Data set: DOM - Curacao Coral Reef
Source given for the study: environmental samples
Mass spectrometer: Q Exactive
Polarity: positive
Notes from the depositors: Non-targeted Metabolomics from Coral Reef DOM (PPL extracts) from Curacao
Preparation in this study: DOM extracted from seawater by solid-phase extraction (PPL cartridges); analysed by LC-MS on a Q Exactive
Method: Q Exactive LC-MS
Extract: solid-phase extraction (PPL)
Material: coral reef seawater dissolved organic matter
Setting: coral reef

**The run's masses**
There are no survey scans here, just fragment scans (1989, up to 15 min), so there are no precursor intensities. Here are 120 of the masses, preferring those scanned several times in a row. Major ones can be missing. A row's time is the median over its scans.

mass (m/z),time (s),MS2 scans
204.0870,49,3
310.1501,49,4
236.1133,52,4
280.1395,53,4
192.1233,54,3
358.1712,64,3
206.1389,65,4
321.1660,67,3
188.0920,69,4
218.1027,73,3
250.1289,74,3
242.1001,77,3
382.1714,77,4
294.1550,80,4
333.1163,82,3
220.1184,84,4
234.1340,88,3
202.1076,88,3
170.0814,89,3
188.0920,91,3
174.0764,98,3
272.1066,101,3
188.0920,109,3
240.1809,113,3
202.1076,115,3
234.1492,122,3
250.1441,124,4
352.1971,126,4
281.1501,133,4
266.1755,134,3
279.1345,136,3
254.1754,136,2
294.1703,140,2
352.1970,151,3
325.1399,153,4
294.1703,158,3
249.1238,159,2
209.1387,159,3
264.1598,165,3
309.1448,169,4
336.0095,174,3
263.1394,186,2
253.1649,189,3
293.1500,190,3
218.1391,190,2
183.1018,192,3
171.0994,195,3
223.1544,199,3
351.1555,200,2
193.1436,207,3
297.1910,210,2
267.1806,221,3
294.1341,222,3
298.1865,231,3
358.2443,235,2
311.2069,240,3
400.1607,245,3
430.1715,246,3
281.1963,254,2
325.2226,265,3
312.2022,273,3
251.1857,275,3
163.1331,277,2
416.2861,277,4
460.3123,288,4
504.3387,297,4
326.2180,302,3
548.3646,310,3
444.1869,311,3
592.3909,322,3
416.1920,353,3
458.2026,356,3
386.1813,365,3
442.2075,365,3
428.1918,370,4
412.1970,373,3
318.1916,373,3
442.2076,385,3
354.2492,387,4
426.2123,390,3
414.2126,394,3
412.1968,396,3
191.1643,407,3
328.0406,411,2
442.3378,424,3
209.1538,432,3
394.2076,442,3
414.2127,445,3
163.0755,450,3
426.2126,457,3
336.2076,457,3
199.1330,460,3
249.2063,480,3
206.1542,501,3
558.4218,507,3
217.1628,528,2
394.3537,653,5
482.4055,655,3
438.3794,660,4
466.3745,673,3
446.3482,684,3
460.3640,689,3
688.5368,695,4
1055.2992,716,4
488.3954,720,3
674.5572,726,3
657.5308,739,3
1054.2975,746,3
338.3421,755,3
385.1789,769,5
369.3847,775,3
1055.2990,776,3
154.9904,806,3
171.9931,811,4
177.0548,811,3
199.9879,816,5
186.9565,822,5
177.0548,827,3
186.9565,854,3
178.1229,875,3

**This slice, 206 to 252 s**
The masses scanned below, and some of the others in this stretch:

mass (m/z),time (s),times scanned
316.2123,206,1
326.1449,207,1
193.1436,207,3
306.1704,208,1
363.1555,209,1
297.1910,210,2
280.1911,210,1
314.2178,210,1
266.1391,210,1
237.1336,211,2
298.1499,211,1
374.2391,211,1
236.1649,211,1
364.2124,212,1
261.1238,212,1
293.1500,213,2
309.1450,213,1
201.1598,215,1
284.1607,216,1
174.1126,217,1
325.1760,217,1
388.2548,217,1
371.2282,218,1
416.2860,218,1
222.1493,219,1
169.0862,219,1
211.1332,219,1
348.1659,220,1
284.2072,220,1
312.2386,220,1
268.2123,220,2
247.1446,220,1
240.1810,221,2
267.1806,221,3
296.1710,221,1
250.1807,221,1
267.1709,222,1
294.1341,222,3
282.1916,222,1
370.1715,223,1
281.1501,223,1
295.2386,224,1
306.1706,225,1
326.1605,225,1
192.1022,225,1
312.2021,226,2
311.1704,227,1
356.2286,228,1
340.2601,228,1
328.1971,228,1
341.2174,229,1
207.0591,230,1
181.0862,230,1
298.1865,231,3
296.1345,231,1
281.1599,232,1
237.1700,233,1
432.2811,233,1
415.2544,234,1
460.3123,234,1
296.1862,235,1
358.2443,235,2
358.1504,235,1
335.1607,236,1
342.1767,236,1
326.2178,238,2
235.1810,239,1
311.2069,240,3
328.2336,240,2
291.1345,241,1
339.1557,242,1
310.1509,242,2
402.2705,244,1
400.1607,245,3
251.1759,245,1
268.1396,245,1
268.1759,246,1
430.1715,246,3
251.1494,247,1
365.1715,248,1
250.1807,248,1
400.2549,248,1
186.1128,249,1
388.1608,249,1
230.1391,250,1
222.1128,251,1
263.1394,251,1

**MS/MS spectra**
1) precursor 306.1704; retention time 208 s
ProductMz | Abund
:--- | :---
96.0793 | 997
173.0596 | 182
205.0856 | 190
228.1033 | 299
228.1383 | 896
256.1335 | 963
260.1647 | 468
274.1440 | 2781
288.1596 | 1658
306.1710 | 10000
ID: C17H24NO4+; most likely C17H23NO4 as [M+H]+. No structure assigned.
Peak assignments:
  173.0596: C11H9O2+
  205.0856: C12H13O3+
  228.1383: C15H18NO+ (C2H6O3 lost)
  256.1335: C16H18NO2+
  260.1647: C16H22NO2+ (CH2O2 lost)
  274.1440: C16H20NO3+ (CH4O lost)
  288.1596: C17H22NO3+ (H2O lost)
  306.1710: C17H24NO4+ precursor

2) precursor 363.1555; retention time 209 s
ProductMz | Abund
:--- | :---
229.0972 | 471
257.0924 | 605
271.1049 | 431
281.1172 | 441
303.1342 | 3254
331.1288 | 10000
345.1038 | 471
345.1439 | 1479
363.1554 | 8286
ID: C18H23N2O6+; most likely C18H22N2O6 as [M+H]+. No structure assigned.
Peak assignments:
  229.0972: C13H13N2O2+
  257.0924: C14H13N2O3+
  303.1342: C16H19N2O4+ (C2H4O2 lost)
  331.1288: C17H19N2O5+ (CH4O lost)
  345.1439: C18H21N2O5+ (H2O lost)
  363.1554: C18H23N2O6+ precursor

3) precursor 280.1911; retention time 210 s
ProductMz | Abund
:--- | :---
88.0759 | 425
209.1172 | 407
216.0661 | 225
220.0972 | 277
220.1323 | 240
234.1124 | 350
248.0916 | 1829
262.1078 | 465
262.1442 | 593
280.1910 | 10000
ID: Tentative composition C16H26NO3+.

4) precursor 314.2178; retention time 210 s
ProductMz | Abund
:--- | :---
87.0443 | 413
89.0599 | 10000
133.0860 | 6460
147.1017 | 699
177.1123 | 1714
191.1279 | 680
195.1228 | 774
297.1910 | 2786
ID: C13H32NO7+; most likely C13H28O7 as [M+NH4]+. No structure assigned. Class: Organooxygen compounds.
Peak assignments:
  87.0443: C4H7O2+
  89.0599: C4H9O2+
  133.0860: C6H13O3+
  147.1017: C7H15O3+
  195.1228: C8H19O5+
  297.1910: C13H29O7+ (NH3 lost)

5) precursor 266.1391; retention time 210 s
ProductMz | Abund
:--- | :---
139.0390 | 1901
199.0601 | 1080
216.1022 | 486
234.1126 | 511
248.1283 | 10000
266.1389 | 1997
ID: The ion is C14H20NO4+.
Peak assignments:
  139.0390: C7H7O3+
  216.1022: C13H14NO2+
  234.1126: C13H16NO3+ (CH4O lost)
  248.1283: C14H18NO3+ (H2O lost)
  266.1389: C14H20NO4+ precursor

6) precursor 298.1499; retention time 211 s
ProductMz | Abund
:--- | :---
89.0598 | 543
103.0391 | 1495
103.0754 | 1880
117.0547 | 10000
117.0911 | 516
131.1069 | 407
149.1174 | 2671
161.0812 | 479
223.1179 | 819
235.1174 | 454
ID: Tentatively COC(=O)COCCOCCOCCOCC(=O)O (C11H20O8, [M+NH4]+).
Possible structures for C11H20O8 [M+NH4]+ (probability):
  COC(=O)COCCOCCOCCOCC(=O)O 0.55
  something else 0.45
Peak assignments:
  89.0598: C4H9O2+
  103.0391: C4H7O3+
  103.0754: C5H11O2+
  117.0547: C5H9O3+
  117.0911: C6H13O2+
  131.1069: C7H15O2+
  149.1174: C7H17O3+
  161.0812: C7H13O4+
  223.1179: C9H19O6+ (C2H5NO2 lost)
  235.1174: C10H19O6+ (CH5NO2 lost)

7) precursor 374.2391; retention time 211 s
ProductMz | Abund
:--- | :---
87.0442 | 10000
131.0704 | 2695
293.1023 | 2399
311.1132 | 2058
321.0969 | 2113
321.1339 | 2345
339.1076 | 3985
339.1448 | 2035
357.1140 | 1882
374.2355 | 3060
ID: Tentative composition C15H36NO9+. This ion alone may not settle the call.

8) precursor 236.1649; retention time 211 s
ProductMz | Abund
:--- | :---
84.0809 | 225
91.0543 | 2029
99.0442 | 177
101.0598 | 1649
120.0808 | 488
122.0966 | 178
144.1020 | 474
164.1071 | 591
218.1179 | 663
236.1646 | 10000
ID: The ion is C14H22NO2+.
Possible structures (probability):
  benzyl-(4-methoxy-4-oxobutyl)-dimethylazanium, COC(=O)CCC[N+](C)(C)Cc1ccccc1 as [M]+ 0.24
  5-(1-phenylpropan-2-ylamino)pentanoic acid, CC(Cc1ccccc1)NCCCCC(=O)O as [M+H]+ 0.05
  something else 0.71
Peak assignments:
  84.0809: C5H10N+
  91.0543: C7H7+
  99.0442: C5H7O2+
  101.0598: C5H9O2+
  120.0808: C8H10N+
  122.0966: C8H12N+
  144.1020: C7H14NO2+ (C7H8 lost)
  164.1071: C10H14NO+ (C4H8O lost)
  236.1646: C14H22NO2+ precursor

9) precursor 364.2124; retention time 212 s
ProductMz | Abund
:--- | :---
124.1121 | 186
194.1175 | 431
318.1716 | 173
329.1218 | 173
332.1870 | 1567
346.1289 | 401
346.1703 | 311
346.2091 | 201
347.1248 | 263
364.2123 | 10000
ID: C20H30NO5+; most likely C20H29NO5 as [M+H]+. No structure assigned.

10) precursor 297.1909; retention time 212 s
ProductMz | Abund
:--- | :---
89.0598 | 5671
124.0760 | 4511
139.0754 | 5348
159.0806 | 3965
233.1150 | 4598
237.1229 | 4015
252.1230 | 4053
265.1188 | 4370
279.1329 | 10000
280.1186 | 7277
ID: Elutes with scan 4, and together they fit one molecule, C13H28O7, as [M+NH4]+ there and [M+H]+ here. Going by this scan only: By mass alone: 124.0760 C7H10NO+, 89.0598 C4H9O2+. Possible markers: 89.0598 (polyethylene glycol unit).

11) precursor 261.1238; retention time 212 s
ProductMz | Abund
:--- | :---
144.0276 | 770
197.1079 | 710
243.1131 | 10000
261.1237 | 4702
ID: The ion is C14H17N2O3+.
Peak assignments:
  197.1079: C13H13N2+ (CH2O2 + H2O lost)
  243.1131: C14H15N2O2+ (H2O lost)
  261.1237: C14H17N2O3+ precursor

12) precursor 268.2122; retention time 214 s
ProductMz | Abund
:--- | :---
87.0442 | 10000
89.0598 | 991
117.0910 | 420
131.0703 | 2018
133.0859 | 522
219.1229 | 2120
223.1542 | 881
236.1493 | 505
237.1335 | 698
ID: C12H30NO5+; most likely C12H26O5 as [M+NH4]+. No structure assigned.
Peak assignments:
  87.0442: C4H7O2+
  89.0598: C4H9O2+
  117.0910: C6H13O2+
  131.0703: C6H11O3+
  133.0859: C6H13O3+
  223.1542: C10H23O5+ (C2H7N lost)

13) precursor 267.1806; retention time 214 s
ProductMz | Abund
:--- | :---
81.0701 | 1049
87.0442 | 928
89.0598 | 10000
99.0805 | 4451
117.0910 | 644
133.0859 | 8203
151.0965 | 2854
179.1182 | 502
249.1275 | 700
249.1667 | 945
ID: The ion is C12H27O6+.
Peak assignments:
  81.0701: C6H9+
  87.0442: C4H7O2+
  89.0598: C4H9O2+
  99.0805: C6H11O+
  117.0910: C6H13O2+
  133.0859: C6H13O3+
  151.0965: C6H15O4+

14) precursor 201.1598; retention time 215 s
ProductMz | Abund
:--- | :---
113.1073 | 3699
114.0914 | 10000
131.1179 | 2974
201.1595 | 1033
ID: C10H21N2O2+; most likely C10H20N2O2 as [M+H]+. No structure assigned.
Peak assignments:
  113.1073: C6H13N2+ (C4H8O2 lost)
  114.0914: C6H12NO+ (C4H9NO lost)
  131.1179: C6H15N2O+ (C4H6O lost)
  201.1595: C10H21N2O2+ precursor

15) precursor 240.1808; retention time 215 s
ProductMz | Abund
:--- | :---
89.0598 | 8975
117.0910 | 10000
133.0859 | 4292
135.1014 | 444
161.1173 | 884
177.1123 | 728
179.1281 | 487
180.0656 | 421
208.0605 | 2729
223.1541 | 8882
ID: Tentatively 3,6,9,12-Tetraoxatetradecan-1-ol, CCOCCOCCOCCOCCO (C10H22O5, [M+NH4]+). Class: Organooxygen compounds.
Possible structures for C10H22O5 [M+NH4]+ (probability):
  3,6,9,12-Tetraoxatetradecan-1-ol, CCOCCOCCOCCOCCO 0.69
  something else 0.31
Peak assignments:
  89.0598: C4H9O2+
  117.0910: C6H13O2+
  135.1014: C6H15O3+
  161.1173: C8H17O3+
  177.1123: C8H17O4+
  179.1281: C8H19O4+ (C2H7NO lost)
  223.1541: C10H23O5+ (NH3 lost)

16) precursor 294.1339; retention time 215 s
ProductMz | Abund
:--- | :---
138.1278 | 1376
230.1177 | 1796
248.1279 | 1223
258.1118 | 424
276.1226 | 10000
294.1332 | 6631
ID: C15H20NO5+; most likely C15H19NO5 as [M+H]+. No structure assigned.
Peak assignments:
  138.1278: C9H16N+
  230.1177: C14H16NO2+ (CH2O2 + H2O lost)
  248.1279: C14H18NO3+ (CH2O2 lost)
  258.1118: C15H16NO3+ (2 H2O lost)
  276.1226: C15H18NO4+ (H2O lost)
  294.1332: C15H20NO5+ precursor

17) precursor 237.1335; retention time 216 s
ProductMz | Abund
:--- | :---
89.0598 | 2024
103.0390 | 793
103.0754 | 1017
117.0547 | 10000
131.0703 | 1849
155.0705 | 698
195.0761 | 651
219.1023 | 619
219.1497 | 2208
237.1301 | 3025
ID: C10H21O6+; most likely C10H20O6 as [M+H]+. No structure assigned.
Peak assignments:
  89.0598: C4H9O2+
  103.0390: C4H7O3+
  103.0754: C5H11O2+
  117.0547: C5H9O3+
  131.0703: C6H11O3+
  155.0705: C8H11O3+

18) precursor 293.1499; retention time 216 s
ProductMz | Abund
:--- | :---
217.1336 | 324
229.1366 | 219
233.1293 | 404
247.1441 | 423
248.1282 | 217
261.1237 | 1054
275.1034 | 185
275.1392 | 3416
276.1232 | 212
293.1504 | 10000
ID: The ion is C15H21N2O4+.
Peak assignments:
  217.1336: C13H17N2O+ (C2H4O3 lost)
  233.1293: C13H17N2O2+ (C2H4O2 lost)
  247.1441: C14H19N2O2+ (CH2O2 lost)
  248.1282: C14H18NO3+ (CH3NO lost)
  261.1237: C14H17N2O3+ (CH4O lost)
  275.1392: C15H19N2O3+ (H2O lost)
  276.1232: C15H18NO4+ (NH3 lost)
  293.1504: C15H21N2O4+ precursor

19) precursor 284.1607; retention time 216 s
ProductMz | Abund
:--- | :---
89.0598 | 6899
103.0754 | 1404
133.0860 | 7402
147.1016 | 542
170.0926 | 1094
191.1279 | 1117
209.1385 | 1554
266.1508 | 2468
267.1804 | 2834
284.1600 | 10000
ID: Tentative composition C13H22N3O4+.
Peak assignments:
  89.0598: C4H9O2+
  103.0754: C5H11O2+
  133.0860: C6H13O3+
  147.1016: C7H15O3+
  170.0926: C7H12N3O2+
  191.1279: C9H19O4+ (C4H3N3 lost)
  266.1508: C13H20N3O3+ (H2O lost)
  284.1600: C13H22N3O4+ precursor

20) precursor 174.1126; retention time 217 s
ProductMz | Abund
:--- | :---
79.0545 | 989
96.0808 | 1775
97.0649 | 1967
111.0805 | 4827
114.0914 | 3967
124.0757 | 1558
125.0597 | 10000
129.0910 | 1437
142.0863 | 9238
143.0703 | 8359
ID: C8H16NO3+; most likely C8H15NO3 as [M+H]+. No structure assigned.
Peak assignments:
  79.0545: C6H7+
  96.0808: C6H10N+ (C2H6O3 lost)
  97.0649: C6H9O+ (C2H7NO2 lost)
  111.0805: C7H11O+ (CH5NO2 lost)
  114.0914: C6H12NO+ (C2H4O2 lost)
  124.0757: C7H10NO+
  125.0597: C7H9O2+
  129.0910: C7H13O2+ (CH3NO lost)
  142.0863: C7H12NO2+ (CH4O lost)
  143.0703: C7H11O3+ (CH5N lost)

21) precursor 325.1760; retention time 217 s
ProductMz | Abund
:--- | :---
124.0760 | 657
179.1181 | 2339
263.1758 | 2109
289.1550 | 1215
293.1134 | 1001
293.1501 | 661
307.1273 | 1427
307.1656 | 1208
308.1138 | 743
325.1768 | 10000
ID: The ion is C16H25N2O5+.
Peak assignments:
  124.0760: C7H10NO+
  179.1181: C10H15N2O+
  263.1758: C15H23N2O2+ (CH2O3 lost)
  289.1550: C16H21N2O3+ (2 H2O lost)
  293.1501: C15H21N2O4+ (CH4O lost)
  307.1656: C16H23N2O4+ (H2O lost)
  325.1768: C16H25N2O5+ precursor

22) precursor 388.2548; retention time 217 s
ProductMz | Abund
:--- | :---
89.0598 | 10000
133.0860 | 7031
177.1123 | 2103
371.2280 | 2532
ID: [M+NH4]+ of C16H34O9: Octaethylene glycol, OCCOCCOCCOCCOCCOCCOCCOCCO. Class: Organooxygen compounds.
Possible structures for C16H34O9 [M+NH4]+ (probability):
  Octaethylene glycol, OCCOCCOCCOCCOCCOCCOCCOCCO 0.91
  something else 0.09
Peak assignments:
  89.0598: C4H9O2+ from *CCOCCO
  133.0860: C6H13O3+ from *CCOCCOCCO
  177.1123: C8H17O4+ from *CCOCCOCCOCCO
  371.2280: C16H35O9+ (NH3 lost)

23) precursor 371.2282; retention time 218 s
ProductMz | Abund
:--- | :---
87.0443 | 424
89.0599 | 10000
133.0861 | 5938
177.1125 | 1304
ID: Elutes with scan 22, and together they fit one molecule, C16H34O9, as [M+NH4]+ there and [M+H]+ here. [M+H]+ of C16H34O9: Octaethylene glycol, OCCOCCOCCOCCOCCOCCOCCOCCO. Class: Organooxygen compounds.
Possible structures for C16H34O9 [M+H]+ (probability):
  Octaethylene glycol, OCCOCCOCCOCCOCCOCCOCCOCCO 0.91
  something else 0.09
Peak assignments:
  87.0443: C4H7O2+
  89.0599: C4H9O2+ from *CCOCCO
  133.0861: C6H13O3+ from *CCOCCOCCO
  177.1125: C8H17O4+ from *CCOCCOCCOCCO

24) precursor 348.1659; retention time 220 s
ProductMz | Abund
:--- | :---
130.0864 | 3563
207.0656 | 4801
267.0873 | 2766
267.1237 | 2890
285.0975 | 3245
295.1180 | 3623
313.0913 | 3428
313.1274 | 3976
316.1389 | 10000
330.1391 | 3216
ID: Tentative composition C15H26NO8+.
Peak assignments:
  267.0873: C13H15O6+
  267.1237: C14H19O5+
  285.0975: C13H17O7+
  295.1180: C15H19O6+ (2 H2O + NH3 lost)
  313.1274: C15H21O7+ (H2O + NH3 lost)
  316.1389: C14H22NO7+ (CH4O lost)

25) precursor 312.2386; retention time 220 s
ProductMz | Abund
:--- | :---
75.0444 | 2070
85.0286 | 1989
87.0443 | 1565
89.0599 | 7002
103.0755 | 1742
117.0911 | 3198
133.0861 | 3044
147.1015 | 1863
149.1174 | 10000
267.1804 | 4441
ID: C14H34NO6+; most likely C14H30O6 as [M+NH4]+. No structure assigned.
Peak assignments:
  75.0444: C3H7O2+
  85.0286: C4H5O2+
  87.0443: C4H7O2+
  89.0599: C4H9O2+
  103.0755: C5H11O2+
  117.0911: C6H13O2+
  133.0861: C6H13O3+
  147.1015: C7H15O3+
  149.1174: C7H17O3+
  267.1804: C12H27O6+ (C2H7N lost)

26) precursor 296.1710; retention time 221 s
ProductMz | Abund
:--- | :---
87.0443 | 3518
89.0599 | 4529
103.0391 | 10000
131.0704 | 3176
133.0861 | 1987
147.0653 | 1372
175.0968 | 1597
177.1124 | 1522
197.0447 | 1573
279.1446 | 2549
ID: Tentatively 1,4,7,10,13,16-hexaoxacyclooctadecan-2-one, O=C1COCCOCCOCCOCCOCCO1 (C12H22O7, [M+NH4]+).
Possible structures for C12H22O7 [M+NH4]+ (probability):
  1,4,7,10,13,16-hexaoxacyclooctadecan-2-one, O=C1COCCOCCOCCOCCOCCO1 0.65
  something else 0.35
Peak assignments:
  87.0443: C4H7O2+
  89.0599: C4H9O2+
  103.0391: C4H7O3+
  131.0704: C6H11O3+
  133.0861: C6H13O3+
  147.0653: C6H11O4+
  175.0968: C8H15O4+
  177.1124: C8H17O4+
  279.1446: C12H23O7+ (NH3 lost)

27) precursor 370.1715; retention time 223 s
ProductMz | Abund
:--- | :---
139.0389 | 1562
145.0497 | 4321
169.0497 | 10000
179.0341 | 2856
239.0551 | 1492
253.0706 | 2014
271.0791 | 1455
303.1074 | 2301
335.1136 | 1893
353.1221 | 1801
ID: C14H28NO10+; most likely C14H24O10 as [M+NH4]+. No structure assigned.
Peak assignments:
  139.0389: C7H7O3+
  145.0497: C6H9O4+
  169.0497: C8H9O4+
  179.0341: C9H7O4+
  239.0551: C11H11O6+
  253.0706: C12H13O6+
  303.1074: C13H19O8+

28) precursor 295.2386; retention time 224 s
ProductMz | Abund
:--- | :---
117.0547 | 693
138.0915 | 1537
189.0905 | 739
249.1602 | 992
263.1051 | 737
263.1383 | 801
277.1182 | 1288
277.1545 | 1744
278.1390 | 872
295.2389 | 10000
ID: Tentative composition C17H31N2O2+.

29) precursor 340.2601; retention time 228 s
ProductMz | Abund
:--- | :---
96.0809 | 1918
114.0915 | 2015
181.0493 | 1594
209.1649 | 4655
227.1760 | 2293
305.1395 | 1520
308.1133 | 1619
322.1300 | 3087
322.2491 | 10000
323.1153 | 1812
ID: Mass differences fit H2O to 322.2491. By mass alone: 114.0915 C6H12NO+, 96.0809 C6H10N+.

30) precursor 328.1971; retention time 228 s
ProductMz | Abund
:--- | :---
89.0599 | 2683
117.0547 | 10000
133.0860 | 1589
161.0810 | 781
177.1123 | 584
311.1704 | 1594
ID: Likely COC(=O)COCCOCCOCCOCCOCCO (C13H26O8, [M+NH4]+). Class: Carboxylic acids and derivatives.
Possible structures for C13H26O8 [M+NH4]+ (probability):
  COC(=O)COCCOCCOCCOCCOCCO 0.73
  something else 0.27
Peak assignments:
  89.0599: C4H9O2+ from *CCOCCO
  117.0547: C5H9O3+
  133.0860: C6H13O3+ from *CCOCCOCCO
  161.0810: C7H13O4+
  177.1123: C8H17O4+ from *CCOCCOCCOCCO
  311.1704: C13H27O8+ (NH3 lost)

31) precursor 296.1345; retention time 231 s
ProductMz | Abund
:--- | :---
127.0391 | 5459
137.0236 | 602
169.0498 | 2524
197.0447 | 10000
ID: C11H22NO8+; most likely C11H18O8 as [M+NH4]+. No structure assigned.
Peak assignments:
  127.0391: C6H7O3+
  137.0236: C7H5O3+
  169.0498: C8H9O4+
  197.0447: C9H9O5+

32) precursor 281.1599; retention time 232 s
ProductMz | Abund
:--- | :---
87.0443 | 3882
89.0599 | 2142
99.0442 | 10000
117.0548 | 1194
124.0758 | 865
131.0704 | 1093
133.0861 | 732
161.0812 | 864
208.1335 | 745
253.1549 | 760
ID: Tentative formulas, best first: C12H25O7+ 0.66. Top candidate: [M+H]+ of C12H24O7. Assuming C12H25O7+: fragments: 161.0812 C7H13O4+, 133.0861 C6H13O3+, 131.0704 C6H11O3+, 117.0548 C5H9O3+, 99.0442 C5H7O2+, 89.0599 C4H9O2+, 87.0443 C4H7O2+.

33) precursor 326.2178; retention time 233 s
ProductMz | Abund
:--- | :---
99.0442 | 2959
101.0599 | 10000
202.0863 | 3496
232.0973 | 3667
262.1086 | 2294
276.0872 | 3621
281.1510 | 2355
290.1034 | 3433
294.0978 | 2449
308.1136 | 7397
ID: Tentative composition C14H32NO7+. A better scan would help confirm this. Much of the strong signal is not assigned to this ion.

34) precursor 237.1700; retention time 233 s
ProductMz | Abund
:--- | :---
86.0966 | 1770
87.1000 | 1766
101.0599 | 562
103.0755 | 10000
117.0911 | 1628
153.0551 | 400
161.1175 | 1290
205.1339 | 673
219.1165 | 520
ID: By mass alone: 161.1175 C8H17O3+, 117.0911 C6H13O2+, 103.0755 C5H11O2+, 86.0966 C5H12N+. Possible markers: 86.0966 (leucine or isoleucine immonium).

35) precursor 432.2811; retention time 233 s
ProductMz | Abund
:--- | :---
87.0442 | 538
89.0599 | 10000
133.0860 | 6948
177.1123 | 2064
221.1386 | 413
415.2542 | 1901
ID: Likely Nonaethylene glycol, OCCOCCOCCOCCOCCOCCOCCOCCOCCO (C18H38O10, [M+NH4]+). Class: Organooxygen compounds.
Possible structures for C18H38O10 [M+NH4]+ (probability):
  Nonaethylene glycol, OCCOCCOCCOCCOCCOCCOCCOCCOCCO 0.88
  something else 0.12
Peak assignments:
  87.0442: C4H7O2+
  89.0599: C4H9O2+ from *CCOCCO
  133.0860: C6H13O3+ from *CCOCCOCCO
  177.1123: C8H17O4+ from *CCOCCOCCOCCO
  221.1386: C10H21O5+ from *CCOCCOCCOCCOCCO
  415.2542: C18H39O10+ (NH3 lost)

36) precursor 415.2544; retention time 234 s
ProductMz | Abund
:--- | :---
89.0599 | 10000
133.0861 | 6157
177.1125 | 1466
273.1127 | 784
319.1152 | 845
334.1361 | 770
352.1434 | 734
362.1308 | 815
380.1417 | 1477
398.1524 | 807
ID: Elutes with scan 35, and together they fit one molecule, C18H38O10, as [M+NH4]+ there and [M+H]+ here. Tentatively Nonaethylene glycol, OCCOCCOCCOCCOCCOCCOCCOCCOCCO (C18H38O10, [M+H]+).
Possible structures for C18H38O10 [M+H]+ (probability):
  Nonaethylene glycol, OCCOCCOCCOCCOCCOCCOCCOCCOCCO 0.63
  something else 0.37
Peak assignments:
  89.0599: C4H9O2+
  133.0861: C6H13O3+
  177.1125: C8H17O4+

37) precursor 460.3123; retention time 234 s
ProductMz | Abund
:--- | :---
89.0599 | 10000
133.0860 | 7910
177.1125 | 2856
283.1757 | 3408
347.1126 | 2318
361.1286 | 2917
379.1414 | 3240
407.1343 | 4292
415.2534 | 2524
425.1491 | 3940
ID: Tentative composition C20H46NO10+. A better scan would help confirm this. Much of the strong signal is not assigned to this ion.

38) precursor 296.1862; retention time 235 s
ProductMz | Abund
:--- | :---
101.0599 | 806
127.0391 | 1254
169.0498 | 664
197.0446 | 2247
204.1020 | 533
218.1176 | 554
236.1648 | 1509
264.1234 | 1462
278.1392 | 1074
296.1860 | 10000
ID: Tentative composition C16H26NO4+.

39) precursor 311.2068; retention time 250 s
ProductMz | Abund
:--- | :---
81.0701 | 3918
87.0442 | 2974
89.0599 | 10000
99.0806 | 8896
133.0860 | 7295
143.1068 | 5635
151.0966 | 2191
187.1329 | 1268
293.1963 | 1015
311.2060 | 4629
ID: C14H31O7+; most likely C14H30O7 as [M+H]+. No structure assigned.
Peak assignments:
  81.0701: C6H9+
  87.0442: C4H7O2+
  89.0599: C4H9O2+
  99.0806: C6H11O+
  133.0860: C6H13O3+
  143.1068: C8H15O2+
  151.0966: C6H15O4+
  293.1963: C14H29O6+ (H2O lost)
  311.2060: C14H31O7+ precursor

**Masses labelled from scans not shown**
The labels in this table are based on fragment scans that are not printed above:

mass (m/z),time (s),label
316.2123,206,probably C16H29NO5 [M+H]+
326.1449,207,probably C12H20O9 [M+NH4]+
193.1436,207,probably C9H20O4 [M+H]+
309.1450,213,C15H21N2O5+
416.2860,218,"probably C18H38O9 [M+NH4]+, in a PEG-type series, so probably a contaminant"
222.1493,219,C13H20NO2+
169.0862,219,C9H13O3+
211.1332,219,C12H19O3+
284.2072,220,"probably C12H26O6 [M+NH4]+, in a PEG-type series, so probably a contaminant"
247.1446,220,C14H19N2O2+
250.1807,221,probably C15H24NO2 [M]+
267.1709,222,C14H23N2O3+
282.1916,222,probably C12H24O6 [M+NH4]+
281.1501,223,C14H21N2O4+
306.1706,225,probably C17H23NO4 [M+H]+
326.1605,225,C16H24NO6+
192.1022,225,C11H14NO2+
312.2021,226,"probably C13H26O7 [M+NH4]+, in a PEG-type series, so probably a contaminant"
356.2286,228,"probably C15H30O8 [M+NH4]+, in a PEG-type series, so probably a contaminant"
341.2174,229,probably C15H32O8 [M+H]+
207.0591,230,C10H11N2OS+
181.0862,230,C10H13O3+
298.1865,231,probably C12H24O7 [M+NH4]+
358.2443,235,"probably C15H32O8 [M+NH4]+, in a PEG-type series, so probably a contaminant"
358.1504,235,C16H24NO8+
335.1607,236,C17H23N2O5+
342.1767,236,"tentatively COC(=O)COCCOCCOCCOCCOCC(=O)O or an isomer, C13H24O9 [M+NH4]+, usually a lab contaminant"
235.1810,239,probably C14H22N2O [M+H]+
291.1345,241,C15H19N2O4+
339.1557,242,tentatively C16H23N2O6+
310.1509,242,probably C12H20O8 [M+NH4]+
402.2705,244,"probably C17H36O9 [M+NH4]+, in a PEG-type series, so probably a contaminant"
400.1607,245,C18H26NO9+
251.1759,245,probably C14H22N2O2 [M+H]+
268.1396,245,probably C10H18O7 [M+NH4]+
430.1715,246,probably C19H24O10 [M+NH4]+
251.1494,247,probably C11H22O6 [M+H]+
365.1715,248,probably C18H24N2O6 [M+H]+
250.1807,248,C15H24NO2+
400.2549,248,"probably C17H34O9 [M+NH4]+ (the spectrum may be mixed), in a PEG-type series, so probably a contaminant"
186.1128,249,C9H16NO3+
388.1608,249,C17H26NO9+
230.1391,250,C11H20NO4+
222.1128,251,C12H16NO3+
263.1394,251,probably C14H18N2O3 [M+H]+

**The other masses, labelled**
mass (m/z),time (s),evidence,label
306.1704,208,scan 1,probably C17H23NO4 [M+H]+
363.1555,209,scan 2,probably C18H22N2O6 [M+H]+
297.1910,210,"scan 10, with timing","probably [M+H]+ of the molecule that gives 314.2178 (C13H28O7), in a PEG-type series, so probably a contaminant"
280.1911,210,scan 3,tentatively C16H26NO3+
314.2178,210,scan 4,"probably C13H28O7 [M+NH4]+, in a PEG-type series, so probably a contaminant"
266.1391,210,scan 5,C14H20NO4+
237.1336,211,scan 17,probably C10H20O6 [M+H]+
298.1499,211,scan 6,"tentatively COC(=O)COCCOCCOCCOCC(=O)O, C11H20O8 [M+NH4]+, usually a lab contaminant"
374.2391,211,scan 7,tentatively C15H36NO9+
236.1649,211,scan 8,C14H22NO2+
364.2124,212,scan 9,probably C20H29NO5 [M+H]+
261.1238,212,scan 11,C14H17N2O3+
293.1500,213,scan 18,C15H21N2O4+
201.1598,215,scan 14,probably C10H20N2O2 [M+H]+
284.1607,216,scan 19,tentatively C13H22N3O4+
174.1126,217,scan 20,probably C8H15NO3 [M+H]+
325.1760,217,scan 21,C16H25N2O5+
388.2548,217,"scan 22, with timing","probably [M+NH4]+ of the molecule that gives 371.2282 (Octaethylene glycol), usually a lab contaminant"
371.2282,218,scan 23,"Octaethylene glycol, C16H34O9 [M+H]+, usually a lab contaminant"
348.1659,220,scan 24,tentatively C15H26NO8+
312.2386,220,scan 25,probably C14H30O6 [M+NH4]+
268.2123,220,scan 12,probably C12H26O5 [M+NH4]+
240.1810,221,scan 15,"tentatively 3,6,9,12-Tetraoxatetradecan-1-ol, C10H22O5 [M+NH4]+, usually a lab contaminant"
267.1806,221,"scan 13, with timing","probably [M+H]+ of the molecule that gives 284.2072 (C12H26O6), in a PEG-type series, so probably a contaminant"
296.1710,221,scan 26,"tentatively 1,4,7,10,13,16-hexaoxacyclooctadecan-2-one, C12H22O7 [M+NH4]+, usually a lab contaminant"
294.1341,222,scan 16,probably C15H19NO5 [M+H]+
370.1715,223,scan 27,probably C14H24O10 [M+NH4]+
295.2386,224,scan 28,tentatively C17H31N2O2+
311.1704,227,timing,"probably [M+H]+ of the molecule that gives 328.1971 (likely COC(=O)COCCOCCOCCOCCOCCO), usually a lab contaminant"
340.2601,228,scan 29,unassigned
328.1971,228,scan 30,"likely COC(=O)COCCOCCOCCOCCOCCO, C13H26O8 [M+NH4]+, usually a lab contaminant"
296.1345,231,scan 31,probably C11H18O8 [M+NH4]+
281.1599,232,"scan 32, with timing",probably [M+H]+ of the molecule that gives 298.1865 (C12H24O7)
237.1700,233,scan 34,unassigned
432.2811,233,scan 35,"likely Nonaethylene glycol, C18H38O10 [M+NH4]+, usually a lab contaminant"
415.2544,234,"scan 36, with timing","probably [M+H]+ of the molecule that gives 432.2811 (likely Nonaethylene glycol), usually a lab contaminant"
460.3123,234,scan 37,"tentatively C20H46NO10+ (the spectrum may be mixed), in a PEG-type series, so probably a contaminant"
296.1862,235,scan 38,tentatively C16H26NO4+
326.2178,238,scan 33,tentatively C14H32NO7+ (the spectrum may be mixed)
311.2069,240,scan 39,"probably C14H30O7 [M+H]+, in a PEG-type series, so probably a contaminant"
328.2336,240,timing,"probably [M+NH4]+ of the molecule that gives 311.2069 (C14H30O7), in a PEG-type series, so probably a contaminant"
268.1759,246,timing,probably [M+NH4]+ of the molecule that gives 251.1494 (C11H22O6)

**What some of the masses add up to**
- At 210 s, 2 masses probably come from one molecule, C13H28O7, in a PEG-type series, so probably a contaminant: 314.2178 [M+NH4]+ and 297.1910 [M+H]+.
- At 218 s, 2 masses probably come from one molecule, Octaethylene glycol (C16H34O9), usually a lab contaminant: 371.2282 [M+H]+ and 388.2548 [M+NH4]+.
- At 220 s, 2 masses probably come from one molecule, C12H26O6, in a PEG-type series, so probably a contaminant: 284.2072 [M+NH4]+ and 267.1806 [M+H]+.
- At 228 s, 2 masses probably come from one molecule, likely COC(=O)COCCOCCOCCOCCOCCO (C13H26O8), usually a lab contaminant: 328.1971 [M+NH4]+ and 311.1704 [M+H]+.
- At 231 s, 2 masses probably come from one molecule, C12H24O7: 298.1865 [M+NH4]+ and 281.1599 [M+H]+.
- At 233 s, 2 masses probably come from one molecule, likely Nonaethylene glycol (C18H38O10), usually a lab contaminant: 432.2811 [M+NH4]+ and 415.2544 [M+H]+.
- At 240 s, 2 masses probably come from one molecule, C14H30O7, in a PEG-type series, so probably a contaminant: 311.2069 [M+H]+ and 328.2336 [M+NH4]+.
- At 247 s, 2 masses probably come from one molecule, C11H22O6: 251.1494 [M+H]+ and 268.1759 [M+NH4]+.